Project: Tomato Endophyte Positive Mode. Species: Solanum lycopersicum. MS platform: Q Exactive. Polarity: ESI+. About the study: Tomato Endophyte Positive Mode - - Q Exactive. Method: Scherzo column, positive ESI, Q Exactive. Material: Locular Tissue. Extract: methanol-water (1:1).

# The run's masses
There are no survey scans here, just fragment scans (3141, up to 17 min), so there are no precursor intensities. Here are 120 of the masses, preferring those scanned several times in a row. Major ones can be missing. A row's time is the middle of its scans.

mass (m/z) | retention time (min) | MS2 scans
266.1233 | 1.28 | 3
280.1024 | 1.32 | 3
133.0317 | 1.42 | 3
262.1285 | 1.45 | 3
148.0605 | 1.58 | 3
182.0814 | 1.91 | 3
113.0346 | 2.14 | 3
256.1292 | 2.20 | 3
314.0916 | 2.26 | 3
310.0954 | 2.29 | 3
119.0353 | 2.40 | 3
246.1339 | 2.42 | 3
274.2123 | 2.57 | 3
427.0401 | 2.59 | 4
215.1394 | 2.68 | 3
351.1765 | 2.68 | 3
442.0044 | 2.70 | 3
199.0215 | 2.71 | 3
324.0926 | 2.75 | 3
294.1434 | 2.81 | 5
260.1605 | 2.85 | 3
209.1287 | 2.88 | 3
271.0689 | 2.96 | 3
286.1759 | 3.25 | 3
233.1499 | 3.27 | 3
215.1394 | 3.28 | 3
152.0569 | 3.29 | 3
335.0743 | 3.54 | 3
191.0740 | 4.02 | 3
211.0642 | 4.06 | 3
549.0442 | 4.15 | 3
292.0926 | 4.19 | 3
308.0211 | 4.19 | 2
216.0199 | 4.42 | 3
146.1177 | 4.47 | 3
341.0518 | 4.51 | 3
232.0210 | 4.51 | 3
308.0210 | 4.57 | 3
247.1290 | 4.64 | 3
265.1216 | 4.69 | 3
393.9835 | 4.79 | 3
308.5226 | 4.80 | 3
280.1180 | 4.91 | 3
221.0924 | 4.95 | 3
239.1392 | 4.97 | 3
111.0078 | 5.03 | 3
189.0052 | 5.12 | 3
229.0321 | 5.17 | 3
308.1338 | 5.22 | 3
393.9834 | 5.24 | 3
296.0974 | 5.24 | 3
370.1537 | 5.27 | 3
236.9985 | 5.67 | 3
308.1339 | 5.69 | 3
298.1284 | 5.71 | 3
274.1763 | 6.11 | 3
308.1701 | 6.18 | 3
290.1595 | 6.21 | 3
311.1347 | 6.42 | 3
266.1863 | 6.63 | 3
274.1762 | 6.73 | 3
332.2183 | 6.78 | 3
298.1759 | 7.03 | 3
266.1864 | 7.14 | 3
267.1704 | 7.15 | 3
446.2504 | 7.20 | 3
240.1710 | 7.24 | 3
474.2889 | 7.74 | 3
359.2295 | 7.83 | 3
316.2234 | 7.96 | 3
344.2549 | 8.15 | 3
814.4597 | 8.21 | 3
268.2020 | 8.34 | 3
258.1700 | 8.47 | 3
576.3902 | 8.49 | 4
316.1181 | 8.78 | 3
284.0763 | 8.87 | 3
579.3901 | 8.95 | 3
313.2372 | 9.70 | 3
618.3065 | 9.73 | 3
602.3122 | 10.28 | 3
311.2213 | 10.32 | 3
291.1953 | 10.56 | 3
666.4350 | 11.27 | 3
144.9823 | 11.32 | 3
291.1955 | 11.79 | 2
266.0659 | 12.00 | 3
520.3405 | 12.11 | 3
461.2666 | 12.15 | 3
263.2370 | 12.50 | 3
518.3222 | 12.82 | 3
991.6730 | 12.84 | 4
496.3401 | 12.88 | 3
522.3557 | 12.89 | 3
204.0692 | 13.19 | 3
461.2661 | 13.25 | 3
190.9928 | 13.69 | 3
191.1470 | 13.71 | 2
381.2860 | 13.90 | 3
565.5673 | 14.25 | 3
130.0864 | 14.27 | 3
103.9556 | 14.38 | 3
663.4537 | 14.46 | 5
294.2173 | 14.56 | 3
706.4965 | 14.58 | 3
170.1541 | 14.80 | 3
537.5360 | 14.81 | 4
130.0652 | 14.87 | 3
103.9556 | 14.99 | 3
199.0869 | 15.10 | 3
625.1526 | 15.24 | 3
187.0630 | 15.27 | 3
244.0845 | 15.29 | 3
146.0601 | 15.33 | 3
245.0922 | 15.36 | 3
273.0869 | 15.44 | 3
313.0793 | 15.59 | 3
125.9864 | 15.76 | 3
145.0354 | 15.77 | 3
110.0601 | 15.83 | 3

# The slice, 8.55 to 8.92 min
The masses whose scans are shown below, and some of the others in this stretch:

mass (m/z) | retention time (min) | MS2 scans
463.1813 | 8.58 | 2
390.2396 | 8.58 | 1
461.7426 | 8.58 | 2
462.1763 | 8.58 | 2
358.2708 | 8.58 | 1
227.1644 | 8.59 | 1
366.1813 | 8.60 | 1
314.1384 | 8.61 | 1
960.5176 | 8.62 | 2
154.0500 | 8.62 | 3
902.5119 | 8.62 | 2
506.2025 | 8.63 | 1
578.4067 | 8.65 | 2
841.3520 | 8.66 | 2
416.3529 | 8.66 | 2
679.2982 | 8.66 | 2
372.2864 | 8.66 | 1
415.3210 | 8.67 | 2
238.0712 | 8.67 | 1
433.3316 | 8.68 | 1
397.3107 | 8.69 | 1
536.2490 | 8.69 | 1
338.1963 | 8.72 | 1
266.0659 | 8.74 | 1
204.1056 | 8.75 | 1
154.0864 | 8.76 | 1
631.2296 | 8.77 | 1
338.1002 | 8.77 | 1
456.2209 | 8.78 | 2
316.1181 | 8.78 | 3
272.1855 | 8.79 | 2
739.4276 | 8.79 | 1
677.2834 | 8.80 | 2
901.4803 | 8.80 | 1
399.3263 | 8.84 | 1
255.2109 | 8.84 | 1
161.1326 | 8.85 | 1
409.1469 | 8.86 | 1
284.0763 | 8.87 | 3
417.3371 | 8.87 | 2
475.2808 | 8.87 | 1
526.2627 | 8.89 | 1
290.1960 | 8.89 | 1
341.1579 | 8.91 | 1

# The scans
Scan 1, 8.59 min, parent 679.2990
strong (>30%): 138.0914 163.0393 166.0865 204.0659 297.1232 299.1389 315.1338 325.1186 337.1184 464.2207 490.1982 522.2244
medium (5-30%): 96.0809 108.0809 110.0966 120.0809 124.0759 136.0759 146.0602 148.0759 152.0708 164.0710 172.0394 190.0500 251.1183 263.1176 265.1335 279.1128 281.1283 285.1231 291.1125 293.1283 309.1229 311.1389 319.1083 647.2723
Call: [M+H]+ of C35H42N4O10; best candidate, uncertain: Hv-NCC-1, COC(=O)C1C(=O)c2c([nH]c(Cc3[nH]c(C=O)c(C)c3CCO)c2C)C1c1[nH]c(CC2NC(=O)C(C(O)CO)=C2C)c(C)c1CCC(=O)O. Estimated probability 0.58. Likely class: Tetrapyrroles and derivatives.
Peaks:
- 96.0809 C6H10N+
- 108.0809 C7H10N+
- 110.0966 C7H12N+
- 120.0809 C8H10N+
- 124.0759 C7H10NO+
- 136.0759 C8H10NO+
- 138.0914 C8H12NO+
- 146.0602 C9H8NO+
- 148.0759 C9H10NO+
- 152.0708 C8H10NO2+
- 163.0393 C9H7O3+
- 164.0710 C9H10NO2+
- 166.0865 C9H12NO2+
- 172.0394 C10H6NO2+
- 190.0500 C10H8NO3+
- 204.0659 C11H10NO3+
- 251.1183 C16H15N2O+
- 263.1176 C17H15N2O+
- 265.1335 C17H17N2O+
- 279.1128 C17H15N2O2+
- 281.1283 C17H17N2O2+
- 285.1231 C16H17N2O3+
- 291.1125 C18H15N2O2+
- 293.1283 C18H17N2O2+
- 297.1232 C17H17N2O3+
- 299.1389 C17H19N2O3+
- 309.1229 C18H17N2O3+
- 311.1389 C18H19N2O3+
- 315.1338 C17H19N2O4+
- 319.1083 C19H15N2O3+
- 325.1186 C18H17N2O4+
- 337.1184 C19H17N2O4+
- 490.1982 C27H28N3O6+ loss of C8H15NO4
- 522.2244 C28H32N3O7+ loss of C7H11NO3
- 647.2723 C34H39N4O9+ loss of CH4O
Possible structures for C35H42N4O10 [M+H]+ (probability):
- Hv-NCC-1, COC(=O)C1C(=O)c2c([nH]c(Cc3[nH]c(C=O)c(C)c3CCO)c2C)C1c1[nH]c(CC2NC(=O)C(C(O)CO)=C2C)c(C)c1CCC(=O)O: 0.58
- something else: 0.42

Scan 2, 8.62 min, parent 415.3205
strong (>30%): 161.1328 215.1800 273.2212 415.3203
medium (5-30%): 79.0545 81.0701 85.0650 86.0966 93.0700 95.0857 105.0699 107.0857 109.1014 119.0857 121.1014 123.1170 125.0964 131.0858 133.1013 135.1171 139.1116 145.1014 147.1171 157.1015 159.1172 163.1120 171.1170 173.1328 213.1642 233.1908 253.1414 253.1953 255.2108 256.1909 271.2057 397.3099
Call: Mass differences fit H2O to 397.3099. Low-mass fragments fit 173.1328 C13H17+, 171.1170 C13H15+, 163.1120 C11H15O+, 161.1328 C12H17+, 159.1172 C12H15+, 157.1015 C12H13+, 147.1171 C11H15+, 145.1014 C11H13+, 135.1171 C10H15+, 133.1013 C10H13+, 131.0858 C10H11+, 125.0964 C8H13O+, 123.1170 C9H15+, 121.1014 C9H13+, 119.0857 C9H11+, 109.1014 C8H13+, 107.0857 C8H11+, 105.0699 C8H9+, 95.0857 C7H11+, 93.0700 C7H9+, 86.0966 C5H12N+, 85.0650 C5H9O+, 81.0701 C6H9+, 79.0545 C6H7+.

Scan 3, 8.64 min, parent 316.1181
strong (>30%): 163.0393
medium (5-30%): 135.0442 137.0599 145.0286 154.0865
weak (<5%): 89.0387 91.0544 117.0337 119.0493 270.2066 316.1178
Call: Ion formula C17H18NO5+; adduct and structure open. Estimated probability 1.00.
Peaks:
- 117.0337 C8H5O+ loss of C9H13NO4
- 135.0442 C8H7O2+ loss of C9H11NO3
- 137.0599 C8H9O2+ loss of C9H9NO3
- 145.0286 C9H5O2+ loss of C8H13NO3
- 154.0865 C8H12NO2+ loss of C9H6O3
- 163.0393 C9H7O3+ loss of C8H11NO2
- 316.1178 C17H18NO5+ (precursor)

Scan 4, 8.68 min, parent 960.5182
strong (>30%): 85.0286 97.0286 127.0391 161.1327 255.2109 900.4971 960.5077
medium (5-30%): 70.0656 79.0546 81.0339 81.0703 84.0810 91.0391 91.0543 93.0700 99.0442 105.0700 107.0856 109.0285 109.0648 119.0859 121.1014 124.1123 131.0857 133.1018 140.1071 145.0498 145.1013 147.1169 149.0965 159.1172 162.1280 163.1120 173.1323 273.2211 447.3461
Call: Likely formula C47H77NO19 ([M+H]+, ion C47H78NO19+). Estimated probability 0.80. Likely class: Steroids and steroid derivatives.
Peaks:
- 70.0656 C4H8N+
- 79.0546 C6H7+
- 81.0339 C5H5O+
- 81.0703 C6H9+
- 84.0810 C5H10N+
- 85.0286 C4H5O2+
- 91.0391 C3H7O3+
- 91.0543 C7H7+
- 93.0700 C7H9+
- 97.0286 C5H5O2+
- 99.0442 C5H7O2+
- 105.0700 C8H9+
- 107.0856 C8H11+
- 109.0285 C6H5O2+
- 109.0648 C7H9O+
- 119.0859 C9H11+
- 121.1014 C9H13+
- 124.1123 C8H14N+
- 127.0391 C6H7O3+
- 131.0857 C10H11+
- 133.1018 C10H13+
- 140.1071 C8H14NO+
- 145.0498 C6H9O4+
- 145.1013 C11H13+
- 147.1169 C11H15+
- 149.0965 C10H13O+
- 159.1172 C12H15+
- 161.1327 C12H17+
- 162.1280 C11H16N+
- 163.1120 C11H15O+
- 173.1323 C13H17+
- 255.2109 C19H27+
- 273.2211 C19H29O+
- 447.3461 C28H47O4+
- 900.4971 C45H74NO17+ loss of C2H4O2
- 960.5077 C47H78NO19+ (precursor)
Possible structures for C47H77NO19 [M+H]+ (probability):
- CC(=O)OC1CC(C)CNC12OC1CC3C4CCC5CC(OC6OC(CO)C(OC7OC(CO)C(O)C(O)C7OC7OC(CO)C(O)C(O)C7O)C(O)C6O)CCC5(C)C4CCC3(C)C1C2C (in silico): 0.12
- CC(=O)OC1CC(C)CNC12OC1CC3C4CCC5CC(OC6OC(CO)C(O)C(OC7OC(CO)C(O)C(O)C7O)C6OC6OC(CO)C(O)C(O)C6O)CCC5(C)C4CCC3(C)C1C2C (in silico): 0.04
- something else: 0.84

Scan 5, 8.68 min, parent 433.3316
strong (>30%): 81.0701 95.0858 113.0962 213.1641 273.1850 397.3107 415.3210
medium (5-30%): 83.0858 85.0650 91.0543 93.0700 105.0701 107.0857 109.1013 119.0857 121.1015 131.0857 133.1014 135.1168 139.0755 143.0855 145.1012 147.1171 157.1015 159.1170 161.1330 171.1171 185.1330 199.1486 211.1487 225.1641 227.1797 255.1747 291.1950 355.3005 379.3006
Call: Ion formula C27H45O4+; adduct and structure open. Estimated probability 0.99.
Peaks:
- 81.0701 C6H9+
- 83.0858 C6H11+
- 85.0650 C5H9O+
- 91.0543 C7H7+
- 93.0700 C7H9+
- 95.0858 C7H11+
- 105.0701 C8H9+
- 107.0857 C8H11+
- 109.1013 C8H13+
- 113.0962 C7H13O+
- 119.0857 C9H11+
- 121.1015 C9H13+
- 131.0857 C10H11+
- 133.1014 C10H13+
- 135.1168 C10H15+
- 139.0755 C8H11O2+
- 143.0855 C11H11+
- 145.1012 C11H13+
- 147.1171 C11H15+
- 157.1015 C12H13+
- 159.1170 C12H15+
- 161.1330 C12H17+
- 171.1171 C13H15+
- 185.1330 C14H17+
- 199.1486 C15H19+
- 211.1487 C16H19+
- 213.1641 C16H21+
- 225.1641 C17H21+
- 227.1797 C17H23+
- 273.1850 C18H25O2+ loss of C9H20O2
- 291.1950 C18H27O3+ loss of C9H18O
- 355.3005 C25H39O+ loss of C2H6O3
- 379.3006 C27H39O+ loss of 3 H2O
- 397.3107 C27H41O2+ loss of 2 H2O
- 415.3210 C27H43O3+ loss of H2O

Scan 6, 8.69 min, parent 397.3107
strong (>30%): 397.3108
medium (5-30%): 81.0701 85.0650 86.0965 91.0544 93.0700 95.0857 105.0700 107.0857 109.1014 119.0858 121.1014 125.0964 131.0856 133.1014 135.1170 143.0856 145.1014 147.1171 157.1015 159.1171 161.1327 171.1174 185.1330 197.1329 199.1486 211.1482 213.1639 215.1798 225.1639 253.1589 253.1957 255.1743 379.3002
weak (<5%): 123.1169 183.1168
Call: Formula only (level 4): ion C27H41O2+; adduct uncertain.
Peaks:
- 81.0701 C6H9+
- 85.0650 C5H9O+
- 91.0544 C7H7+
- 93.0700 C7H9+
- 95.0857 C7H11+
- 105.0700 C8H9+
- 107.0857 C8H11+
- 109.1014 C8H13+
- 119.0858 C9H11+
- 121.1014 C9H13+
- 123.1169 C9H15+
- 125.0964 C8H13O+
- 131.0856 C10H11+
- 133.1014 C10H13+
- 135.1170 C10H15+
- 143.0856 C11H11+
- 145.1014 C11H13+
- 147.1171 C11H15+
- 157.1015 C12H13+
- 159.1171 C12H15+
- 161.1327 C12H17+
- 171.1174 C13H15+
- 183.1168 C14H15+
- 185.1330 C14H17+
- 197.1329 C15H17+
- 199.1486 C15H19+ loss of C12H22O2
- 211.1482 C16H19+ loss of C11H22O2
- 213.1639 C16H21+ loss of C11H20O2
- 215.1798 C16H23+ loss of C11H18O2
- 225.1639 C17H21+ loss of C10H20O2
- 253.1589 C18H21O+ loss of C9H20O
- 253.1957 C19H25+ loss of C8H16O2
- 255.1743 C18H23O+ loss of C9H18O
- 379.3002 C27H39O+ loss of H2O
- 397.3108 C27H41O2+ (precursor)

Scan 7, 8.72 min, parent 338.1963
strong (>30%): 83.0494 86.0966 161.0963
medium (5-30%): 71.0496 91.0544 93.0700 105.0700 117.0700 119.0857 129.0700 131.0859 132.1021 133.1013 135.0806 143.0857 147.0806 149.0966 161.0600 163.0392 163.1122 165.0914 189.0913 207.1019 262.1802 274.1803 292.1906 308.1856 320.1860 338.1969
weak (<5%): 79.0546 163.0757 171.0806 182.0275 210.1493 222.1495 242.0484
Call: Ion formula C18H28NO5+; adduct and structure open. Estimated probability 1.00. Likely class: Carboxylic acids and derivatives.
Peaks:
- 71.0496 C4H7O+
- 79.0546 C6H7+
- 83.0494 C5H7O+
- 86.0966 C5H12N+
- 91.0544 C7H7+
- 93.0700 C7H9+
- 105.0700 C8H9+
- 117.0700 C9H9+
- 119.0857 C9H11+
- 129.0700 C10H9+
- 131.0859 C10H11+
- 132.1021 C6H14NO2+
- 133.1013 C10H13+
- 135.0806 C9H11O+
- 143.0857 C11H11+ loss of C7H17NO5
- 147.0806 C10H11O+ loss of C8H17NO4
- 149.0966 C10H13O+ loss of C8H15NO4
- 161.0600 C10H9O2+ loss of C8H19NO3
- 161.0963 C11H13O+ loss of C7H15NO4
- 163.0392 C9H7O3+ loss of C9H21NO2
- 163.1122 C11H15O+ loss of C7H13NO4
- 165.0914 C10H13O2+ loss of C8H15NO3
- 189.0913 C12H13O2+ loss of C6H15NO3
- 207.1019 C12H15O3+ loss of C6H13NO2
- 210.1493 C12H20NO2+ loss of C6H8O3
- 262.1802 C16H24NO2+ loss of C2H4O3
- 274.1803 C17H24NO2+ loss of CH2O2 + H2O
- 292.1906 C17H26NO3+ loss of CH2O2
- 308.1856 C17H26NO4+ loss of CH2O
- 320.1860 C18H26NO4+ loss of H2O
- 338.1969 C18H28NO5+ (precursor)
Possible structures for C18H27NO5 [M+H]+ (probability):
- CCC(C)C(NC(=O)CC1CCC(=O)C1CC=CCC=O)C(=O)O: 0.12
- something else: 0.88

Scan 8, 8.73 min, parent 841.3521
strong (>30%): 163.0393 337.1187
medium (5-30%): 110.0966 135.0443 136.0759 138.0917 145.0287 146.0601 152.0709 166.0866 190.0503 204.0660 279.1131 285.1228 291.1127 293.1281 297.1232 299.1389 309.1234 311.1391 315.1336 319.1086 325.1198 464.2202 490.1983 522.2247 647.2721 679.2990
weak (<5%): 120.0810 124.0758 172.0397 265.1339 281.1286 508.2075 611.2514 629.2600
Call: Tentatively COC(=O)C1C(=O)c2c([nH]c(Cc3[nH]c(C=O)c(C)c3CCOC3OC(CO)C(O)C(O)C3O)c2C)C1c1[nH]c(CC2NC(=O)C(C(O)CO)=C2C)c(C)c1CCC(=O)O or a related isomer (C41H52N4O15, [M+H]+). Estimated probability 0.54. Likely class: Tetrapyrroles and derivatives.
Peaks:
- 110.0966 C7H12N+
- 120.0810 C8H10N+
- 124.0758 C7H10NO+
- 135.0443 C8H7O2+
- 136.0759 C8H10NO+
- 138.0917 C8H12NO+
- 145.0287 C9H5O2+
- 146.0601 C9H8NO+
- 152.0709 C8H10NO2+
- 163.0393 C9H7O3+
- 166.0866 C9H12NO2+
- 172.0397 C10H6NO2+
- 190.0503 C10H8NO3+
- 204.0660 C11H10NO3+
- 265.1339 C17H17N2O+
- 279.1131 C17H15N2O2+
- 281.1286 C17H17N2O2+
- 285.1228 C16H17N2O3+
- 291.1127 C18H15N2O2+
- 293.1281 C18H17N2O2+
- 297.1232 C17H17N2O3+
- 299.1389 C17H19N2O3+
- 309.1234 C18H17N2O3+
- 311.1391 C18H19N2O3+
- 315.1336 C17H19N2O4+
- 319.1086 C19H15N2O3+
- 325.1198 C18H17N2O4+
- 337.1187 C19H17N2O4+
- 490.1983 C27H28N3O6+
- 508.2075 C27H30N3O7+
- 522.2247 C28H32N3O7+
- 611.2514 C33H39O11+
- 679.2990 C35H43N4O10+ loss of C6H10O5

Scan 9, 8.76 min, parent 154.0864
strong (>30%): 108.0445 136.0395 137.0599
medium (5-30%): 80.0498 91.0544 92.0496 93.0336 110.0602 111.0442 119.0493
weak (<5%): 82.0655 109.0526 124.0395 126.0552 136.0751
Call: Likely formula C8H11NO2 ([M+H]+, ion C8H12NO2+). Estimated probability 0.79.
Peaks:
- 80.0498 C5H6N+ loss of C3H6O2
- 91.0544 C7H7+ loss of CH5NO2
- 92.0496 C6H6N+ loss of C2H6O2
- 93.0336 C6H5O+ loss of C2H7NO
- 108.0445 C6H6NO+ loss of C2H6O
- 110.0602 C6H8NO+ loss of C2H4O
- 111.0442 C6H7O2+ loss of C2H5N
- 119.0493 C8H7O+ loss of H2O + NH3
- 137.0599 C8H9O2+ loss of NH3

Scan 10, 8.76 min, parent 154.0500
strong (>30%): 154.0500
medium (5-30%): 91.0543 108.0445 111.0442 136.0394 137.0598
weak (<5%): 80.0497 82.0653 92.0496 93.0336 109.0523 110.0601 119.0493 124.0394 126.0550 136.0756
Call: [M+H]+ of C7H7NO3, probably 3-amino-4-hydroxybenzoic acid, Nc1cc(C(=O)O)ccc1O. Estimated probability 0.81. Likely class: Benzene and substituted derivatives.
Peaks:
- 80.0497 C5H6N+ loss of C2H2O3
- 92.0496 C6H6N+ loss of CH2O3
- 93.0336 C6H5O+ loss of CH3NO2
- 108.0445 C6H6NO+ loss of CH2O2
- 110.0601 C6H8NO+ loss of CO2
- 111.0442 C6H7O2+ loss of HNCO
- 136.0394 C7H6NO2+ loss of H2O
- 154.0500 C7H8NO3+ (precursor)
Possible structures for C7H7NO3 [M+H]+ (probability):
- 3-amino-4-hydroxybenzoic acid, Nc1cc(C(=O)O)ccc1O: 0.81
- 5-Aminosalicylic acid, Nc1ccc(O)c(C(=O)O)c1: 0.05
- 4-Amino-3-hydroxybenzoic acid, Nc1ccc(C(=O)O)cc1O: 0.03
- something else: 0.11

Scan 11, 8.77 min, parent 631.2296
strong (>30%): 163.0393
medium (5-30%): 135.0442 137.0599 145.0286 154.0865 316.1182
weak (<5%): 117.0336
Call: Ion formula C34H35N2O10+; adduct and structure open. Estimated probability 0.99.
Peaks:
- 135.0442 C8H7O2+
- 137.0599 C8H9O2+
- 145.0286 C9H5O2+
- 154.0865 C8H12NO2+
- 163.0393 C9H7O3+
- 316.1182 C17H18NO5+

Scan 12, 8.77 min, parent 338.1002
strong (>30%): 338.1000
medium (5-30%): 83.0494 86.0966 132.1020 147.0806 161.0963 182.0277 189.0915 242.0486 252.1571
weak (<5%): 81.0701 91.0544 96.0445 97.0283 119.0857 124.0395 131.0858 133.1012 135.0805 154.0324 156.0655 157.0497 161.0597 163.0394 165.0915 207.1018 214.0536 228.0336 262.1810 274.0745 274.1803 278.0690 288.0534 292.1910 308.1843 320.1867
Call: [M+Na]+ of C17H17NO5; best candidate, uncertain: O=C(C=Cc1ccc(O)c(O)c1)NCCc1ccc(O)c(O)c1. Another ion of the same compound would help confirm this. Estimated probability 0.67.
Peaks:
- 81.0701 C6H9+
- 83.0494 C5H7O+
- 86.0966 C5H12N+
- 91.0544 C7H7+
- 96.0445 C5H6NO+
- 97.0283 C5H5O2+
- 119.0857 C9H11+
- 124.0395 C6H6NO2+
- 131.0858 C10H11+
- 133.1012 C10H13+
- 135.0805 C9H11O+
- 147.0806 C10H11O+ loss of C7H6NNaO4
- 156.0655 C7H10NO3+ loss of C10H7NaO2
- 157.0497 C7H9O4+ loss of C10H8NNaO
- 161.0597 C10H9O2+ loss of C7H8NNaO3
- 161.0963 C11H13O+ loss of C6H4NNaO4
- 163.0394 C9H7O3+ loss of C8H10NNaO2
- 165.0915 C10H13O2+ loss of C7H4NNaO3
- 189.0915 C12H13O2+ loss of C5H4NNaO3
- 207.1018 C12H15O3+ loss of C5H2NNaO2
- 338.1000 C17H17NNaO5+ (precursor)

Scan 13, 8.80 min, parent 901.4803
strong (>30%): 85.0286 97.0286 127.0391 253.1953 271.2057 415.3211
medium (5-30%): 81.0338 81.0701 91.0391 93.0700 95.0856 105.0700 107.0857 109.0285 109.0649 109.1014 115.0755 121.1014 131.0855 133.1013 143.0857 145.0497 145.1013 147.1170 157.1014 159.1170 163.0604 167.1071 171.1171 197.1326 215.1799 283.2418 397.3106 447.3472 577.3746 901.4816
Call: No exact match. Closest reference: Protodeltonin, CC(CCC1(O)OC2CC3C4CC=C5CC(OC6OC(CO)C(OC7OC(CO)C(O)C(O)C7O)C(O)C6OC6OC(C)C(O)C(O)C6O)CCC5(C)C4CCC3(C)C2C1C)COC1OC(CO)C(O)C(O)C1O ([M+H-H2O]+ 1047.5371), shifted by -146.0579 (-C6H10O4). Ion formula C45H73O18+. Treat the relationship as a lead only.
Peaks:
- 81.0338 C5H5O+
- 81.0701 C6H9+
- 85.0286 C4H5O2+
- 93.0700 C7H9+
- 97.0286 C5H5O2+
- 105.0700 C8H9+
- 107.0857 C8H11+
- 109.0285 C6H5O2+
- 109.0649 C7H9O+
- 109.1014 C8H13+
- 115.0755 C6H11O2+
- 121.1014 C9H13+
- 127.0391 C6H7O3+
- 131.0855 C10H11+
- 133.1013 C10H13+
- 143.0857 C11H11+
- 145.0497 C6H9O4+
- 147.1170 C11H15+
- 157.1014 C12H13+
- 159.1170 C12H15+
- 163.0604 C6H11O5+
- 167.1071 C10H15O2+
- 171.1171 C13H15+
- 253.1953 C19H25+
- 271.2057 C19H27O+
- 283.2418 C21H31+
- 397.3106 C27H41O2+
- 415.3211 C27H43O3+
- 901.4816 C45H73O18+ (precursor)

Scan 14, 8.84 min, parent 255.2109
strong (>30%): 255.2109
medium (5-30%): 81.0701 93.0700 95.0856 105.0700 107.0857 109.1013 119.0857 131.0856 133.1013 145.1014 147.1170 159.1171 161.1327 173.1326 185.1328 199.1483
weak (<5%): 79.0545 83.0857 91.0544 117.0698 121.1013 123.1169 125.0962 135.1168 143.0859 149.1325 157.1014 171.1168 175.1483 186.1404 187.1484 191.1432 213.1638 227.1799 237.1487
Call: Ion formula C19H27+; adduct and structure open. Estimated probability 1.00. Likely class: Steroids and steroid derivatives.
Peaks:
- 79.0545 C6H7+ loss of C13H20
- 81.0701 C6H9+ loss of C13H18
- 83.0857 C6H11+ loss of C13H16
- 91.0544 C7H7+ loss of C12H20
- 93.0700 C7H9+ loss of C12H18
- 95.0856 C7H11+ loss of C12H16
- 105.0700 C8H9+ loss of C11H18
- 107.0857 C8H11+ loss of C11H16
- 109.1013 C8H13+ loss of C11H14
- 117.0698 C9H9+ loss of C10H18
- 119.0857 C9H11+ loss of C10H16
- 121.1013 C9H13+ loss of C10H14
- 123.1169 C9H15+ loss of C10H12
- 131.0856 C10H11+ loss of C9H16
- 133.1013 C10H13+ loss of C9H14
- 135.1168 C10H15+ loss of C9H12
- 143.0859 C11H11+ loss of C8H16
- 145.1014 C11H13+ loss of C8H14
- 147.1170 C11H15+ loss of C8H12
- 149.1325 C11H17+ loss of C8H10
- 157.1014 C12H13+ loss of C7H14
- 159.1171 C12H15+ loss of C7H12
- 161.1327 C12H17+ loss of C7H10
- 171.1168 C13H15+ loss of C6H12
- 173.1326 C13H17+ loss of C6H10
- 175.1483 C13H19+ loss of C6H8
- 185.1328 C14H17+ loss of C5H10
- 187.1484 C14H19+ loss of C5H8
- 199.1483 C15H19+ loss of C4H8
- 213.1638 C16H21+ loss of C3H6
- 227.1799 C17H23+ loss of C2H4
- 255.2109 C19H27+ (precursor)

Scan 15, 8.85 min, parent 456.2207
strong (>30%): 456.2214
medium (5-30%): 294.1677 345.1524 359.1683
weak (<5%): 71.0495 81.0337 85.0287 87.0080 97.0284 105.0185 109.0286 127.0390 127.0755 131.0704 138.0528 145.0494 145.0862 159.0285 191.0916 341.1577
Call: Likely formula C20H35NO9 ([M+Na]+, ion C20H35NNaO9+). Estimated probability 0.91. Likely class: Fatty Acyls. This scan alone may not settle the call.
Peaks:
- 71.0495 C4H7O+
- 81.0337 C5H5O+
- 85.0287 C4H5O2+
- 97.0284 C5H5O2+
- 105.0185 C3H5O4+
- 109.0286 C6H5O2+
- 127.0390 C6H7O3+
- 127.0755 C7H11O2+
- 131.0704 C6H11O3+
- 138.0528 C5H9NNaO2+
- 145.0862 C7H13O3+
- 159.0285 C6H7O5+
- 191.0916 C8H15O5+
- 294.1677 C14H25NNaO4+ loss of C6H10O5
- 341.1577 C15H26NaO7+ loss of C5H9NO2
- 345.1524 C14H26NaO8+ loss of C6H9NO
- 359.1683 C15H28NaO8+ loss of C5H7NO
- 456.2214 C20H35NNaO9+ (precursor)

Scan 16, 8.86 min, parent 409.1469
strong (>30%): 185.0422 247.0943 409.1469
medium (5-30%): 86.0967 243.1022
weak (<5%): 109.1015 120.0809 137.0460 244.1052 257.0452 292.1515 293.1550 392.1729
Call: Likely formula C18H26O9 ([M+Na]+, ion C18H26NaO9+). Estimated probability 0.99.
Peaks:
- 185.0422 C6H10NaO5+
- 243.1022 C15H15O3+
- 247.0943 C12H16NaO4+ loss of C6H10O5
- 409.1469 C18H26NaO9+ (precursor)

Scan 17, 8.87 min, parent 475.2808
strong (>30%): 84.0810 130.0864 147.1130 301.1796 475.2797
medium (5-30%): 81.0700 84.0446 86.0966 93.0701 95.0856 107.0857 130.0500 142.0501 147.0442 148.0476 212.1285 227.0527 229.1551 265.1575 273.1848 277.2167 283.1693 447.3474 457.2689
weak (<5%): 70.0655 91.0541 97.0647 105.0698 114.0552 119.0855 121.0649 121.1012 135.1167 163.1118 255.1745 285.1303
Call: Ion formula probably C26H39N2O6+. Estimated probability 0.53.
Peaks:
- 70.0655 C4H8N+
- 81.0700 C6H9+
- 84.0446 C4H6NO+
- 84.0810 C5H10N+
- 86.0966 C5H12N+
- 91.0541 C7H7+
- 93.0701 C7H9+
- 95.0856 C7H11+
- 97.0647 C6H9O+
- 105.0698 C8H9+
- 107.0857 C8H11+
- 114.0552 C5H8NO2+
- 119.0855 C9H11+
- 121.0649 C8H9O+
- 121.1012 C9H13+
- 130.0500 C5H8NO3+
- 130.0864 C6H12NO2+
- 135.1167 C10H15+
- 142.0501 C6H8NO3+
- 147.0442 C9H7O2+
- 147.1130 C6H15N2O2+
- 163.1118 C11H15O+
- 212.1285 C11H18NO3+
- 229.1551 C11H21N2O3+
- 255.1745 C18H23O+
- 273.1848 C18H25O2+
- 277.2167 C18H29O2+ loss of C8H10N2O4
- 283.1693 C19H23O2+ loss of C7H16N2O4
- 301.1796 C19H25O3+ loss of C7H14N2O3
- 457.2689 C26H37N2O5+ loss of H2O
- 475.2797 C26H39N2O6+ (precursor)

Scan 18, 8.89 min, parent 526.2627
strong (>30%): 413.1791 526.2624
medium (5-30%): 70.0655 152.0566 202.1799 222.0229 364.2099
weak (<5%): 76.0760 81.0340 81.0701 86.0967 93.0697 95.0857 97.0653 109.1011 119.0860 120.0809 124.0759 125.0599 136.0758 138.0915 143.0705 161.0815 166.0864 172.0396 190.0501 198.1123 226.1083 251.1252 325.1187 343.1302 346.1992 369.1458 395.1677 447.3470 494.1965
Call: Likely formula C24H41NO10 ([M+Na]+, ion C24H41NNaO10+). Estimated probability 0.94.
Peaks:
- 70.0655 C4H8N+
- 76.0760 C3H10NO+
- 81.0701 C6H9+
- 93.0697 C7H9+
- 95.0857 C7H11+
- 109.1011 C8H13+
- 120.0809 C8H10N+
- 143.0705 C7H11O3+
- 161.0815 C7H13O4+
- 166.0864 C9H12NO2+
- 190.0501 C10H8NO3+
- 198.1123 C10H16NO3+
- 202.1799 C11H24NO2+
- 222.0229 C4H9NNaO8+
- 251.1252 C12H20NaO4+
- 364.2099 C18H31NNaO5+ loss of C6H10O5
- 395.1677 C18H28NaO8+ loss of C6H13NO2
- 413.1791 C18H30NaO9+ loss of C6H11NO
- 526.2624 C24H41NNaO10+ (precursor)

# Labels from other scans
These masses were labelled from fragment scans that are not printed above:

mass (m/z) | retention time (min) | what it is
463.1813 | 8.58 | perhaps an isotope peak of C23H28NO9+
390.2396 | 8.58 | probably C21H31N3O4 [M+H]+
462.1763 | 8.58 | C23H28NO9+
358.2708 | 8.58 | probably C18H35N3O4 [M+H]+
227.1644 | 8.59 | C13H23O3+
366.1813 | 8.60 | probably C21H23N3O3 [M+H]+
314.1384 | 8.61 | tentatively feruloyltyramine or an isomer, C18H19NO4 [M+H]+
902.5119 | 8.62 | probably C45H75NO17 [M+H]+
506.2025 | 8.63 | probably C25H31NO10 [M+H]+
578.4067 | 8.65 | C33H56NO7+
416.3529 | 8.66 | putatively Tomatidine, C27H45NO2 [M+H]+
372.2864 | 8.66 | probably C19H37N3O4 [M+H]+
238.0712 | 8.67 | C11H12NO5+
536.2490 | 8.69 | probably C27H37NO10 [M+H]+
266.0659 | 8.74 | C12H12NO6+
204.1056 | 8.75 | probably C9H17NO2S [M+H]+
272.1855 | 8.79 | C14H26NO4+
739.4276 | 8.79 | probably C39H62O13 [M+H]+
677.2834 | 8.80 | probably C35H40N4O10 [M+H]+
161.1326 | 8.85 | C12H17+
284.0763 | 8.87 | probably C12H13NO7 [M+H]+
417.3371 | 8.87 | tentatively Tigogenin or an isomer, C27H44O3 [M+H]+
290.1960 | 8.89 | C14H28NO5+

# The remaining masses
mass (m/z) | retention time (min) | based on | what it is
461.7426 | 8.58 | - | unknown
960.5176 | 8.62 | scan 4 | probably C47H77NO19 [M+H]+
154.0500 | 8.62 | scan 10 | likely 3-amino-4-hydroxybenzoic acid, C7H7NO3 [M+H]+
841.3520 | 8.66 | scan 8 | tentatively COC(=O)C1C(=O)c2c([nH]c(Cc3[nH]c(C=O)c(C)c3CCOC3OC(CO)C(O)C(O)C3O)c2C)C1c1[nH]c(CC2NC(=O)C(C(O)CO)=C2C)c(C)c1CCC(=O)O or an isomer, C41H52N4O15 [M+H]+
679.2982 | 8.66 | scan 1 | tentatively Hv-NCC-1, C35H42N4O10 [M+H]+
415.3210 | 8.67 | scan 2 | unknown
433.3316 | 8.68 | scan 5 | C27H45O4+
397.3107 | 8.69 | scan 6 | C27H41O2+
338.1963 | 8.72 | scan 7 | C18H28NO5+
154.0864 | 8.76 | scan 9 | probably C8H11NO2 [M+H]+
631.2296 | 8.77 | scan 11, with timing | probably [2M+H]+ of the molecule that gives 338.1002 (tentatively O=C(C=Cc1ccc(O)c(O)c1)NCCc1ccc(O)c(O)c1)
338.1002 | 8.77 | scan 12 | tentatively O=C(C=Cc1ccc(O)c(O)c1)NCCc1ccc(O)c(O)c1, C17H17NO5 [M+Na]+
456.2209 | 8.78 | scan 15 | probably C20H35NO9 [M+Na]+
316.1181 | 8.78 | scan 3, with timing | probably [M+H]+ of the molecule that gives 338.1002 (tentatively O=C(C=Cc1ccc(O)c(O)c1)NCCc1ccc(O)c(O)c1)
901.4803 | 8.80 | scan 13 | C45H73O18+
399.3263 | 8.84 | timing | probably [M+H-H2O]+ of the molecule that gives 417.3371 (tentatively Tigogenin or an isomer)
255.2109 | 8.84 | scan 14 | C19H27+
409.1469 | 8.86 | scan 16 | probably C18H26O9 [M+Na]+
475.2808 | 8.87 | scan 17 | tentatively C26H39N2O6+
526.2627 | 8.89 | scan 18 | probably C24H41NO10 [M+Na]+
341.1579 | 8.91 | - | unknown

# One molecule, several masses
- At 8.77 min, 3 masses probably come from one molecule, tentatively O=C(C=Cc1ccc(O)c(O)c1)NCCc1ccc(O)c(O)c1 (C17H17NO5): 338.1002 [M+Na]+, 316.1181 [M+H]+ and 631.2296 [2M+H]+.
- At 8.87 min, 2 masses probably come from one molecule, tentatively Tigogenin or an isomer (C27H44O3): 417.3371 [M+H]+ and 399.3263 [M+H-H2O]+.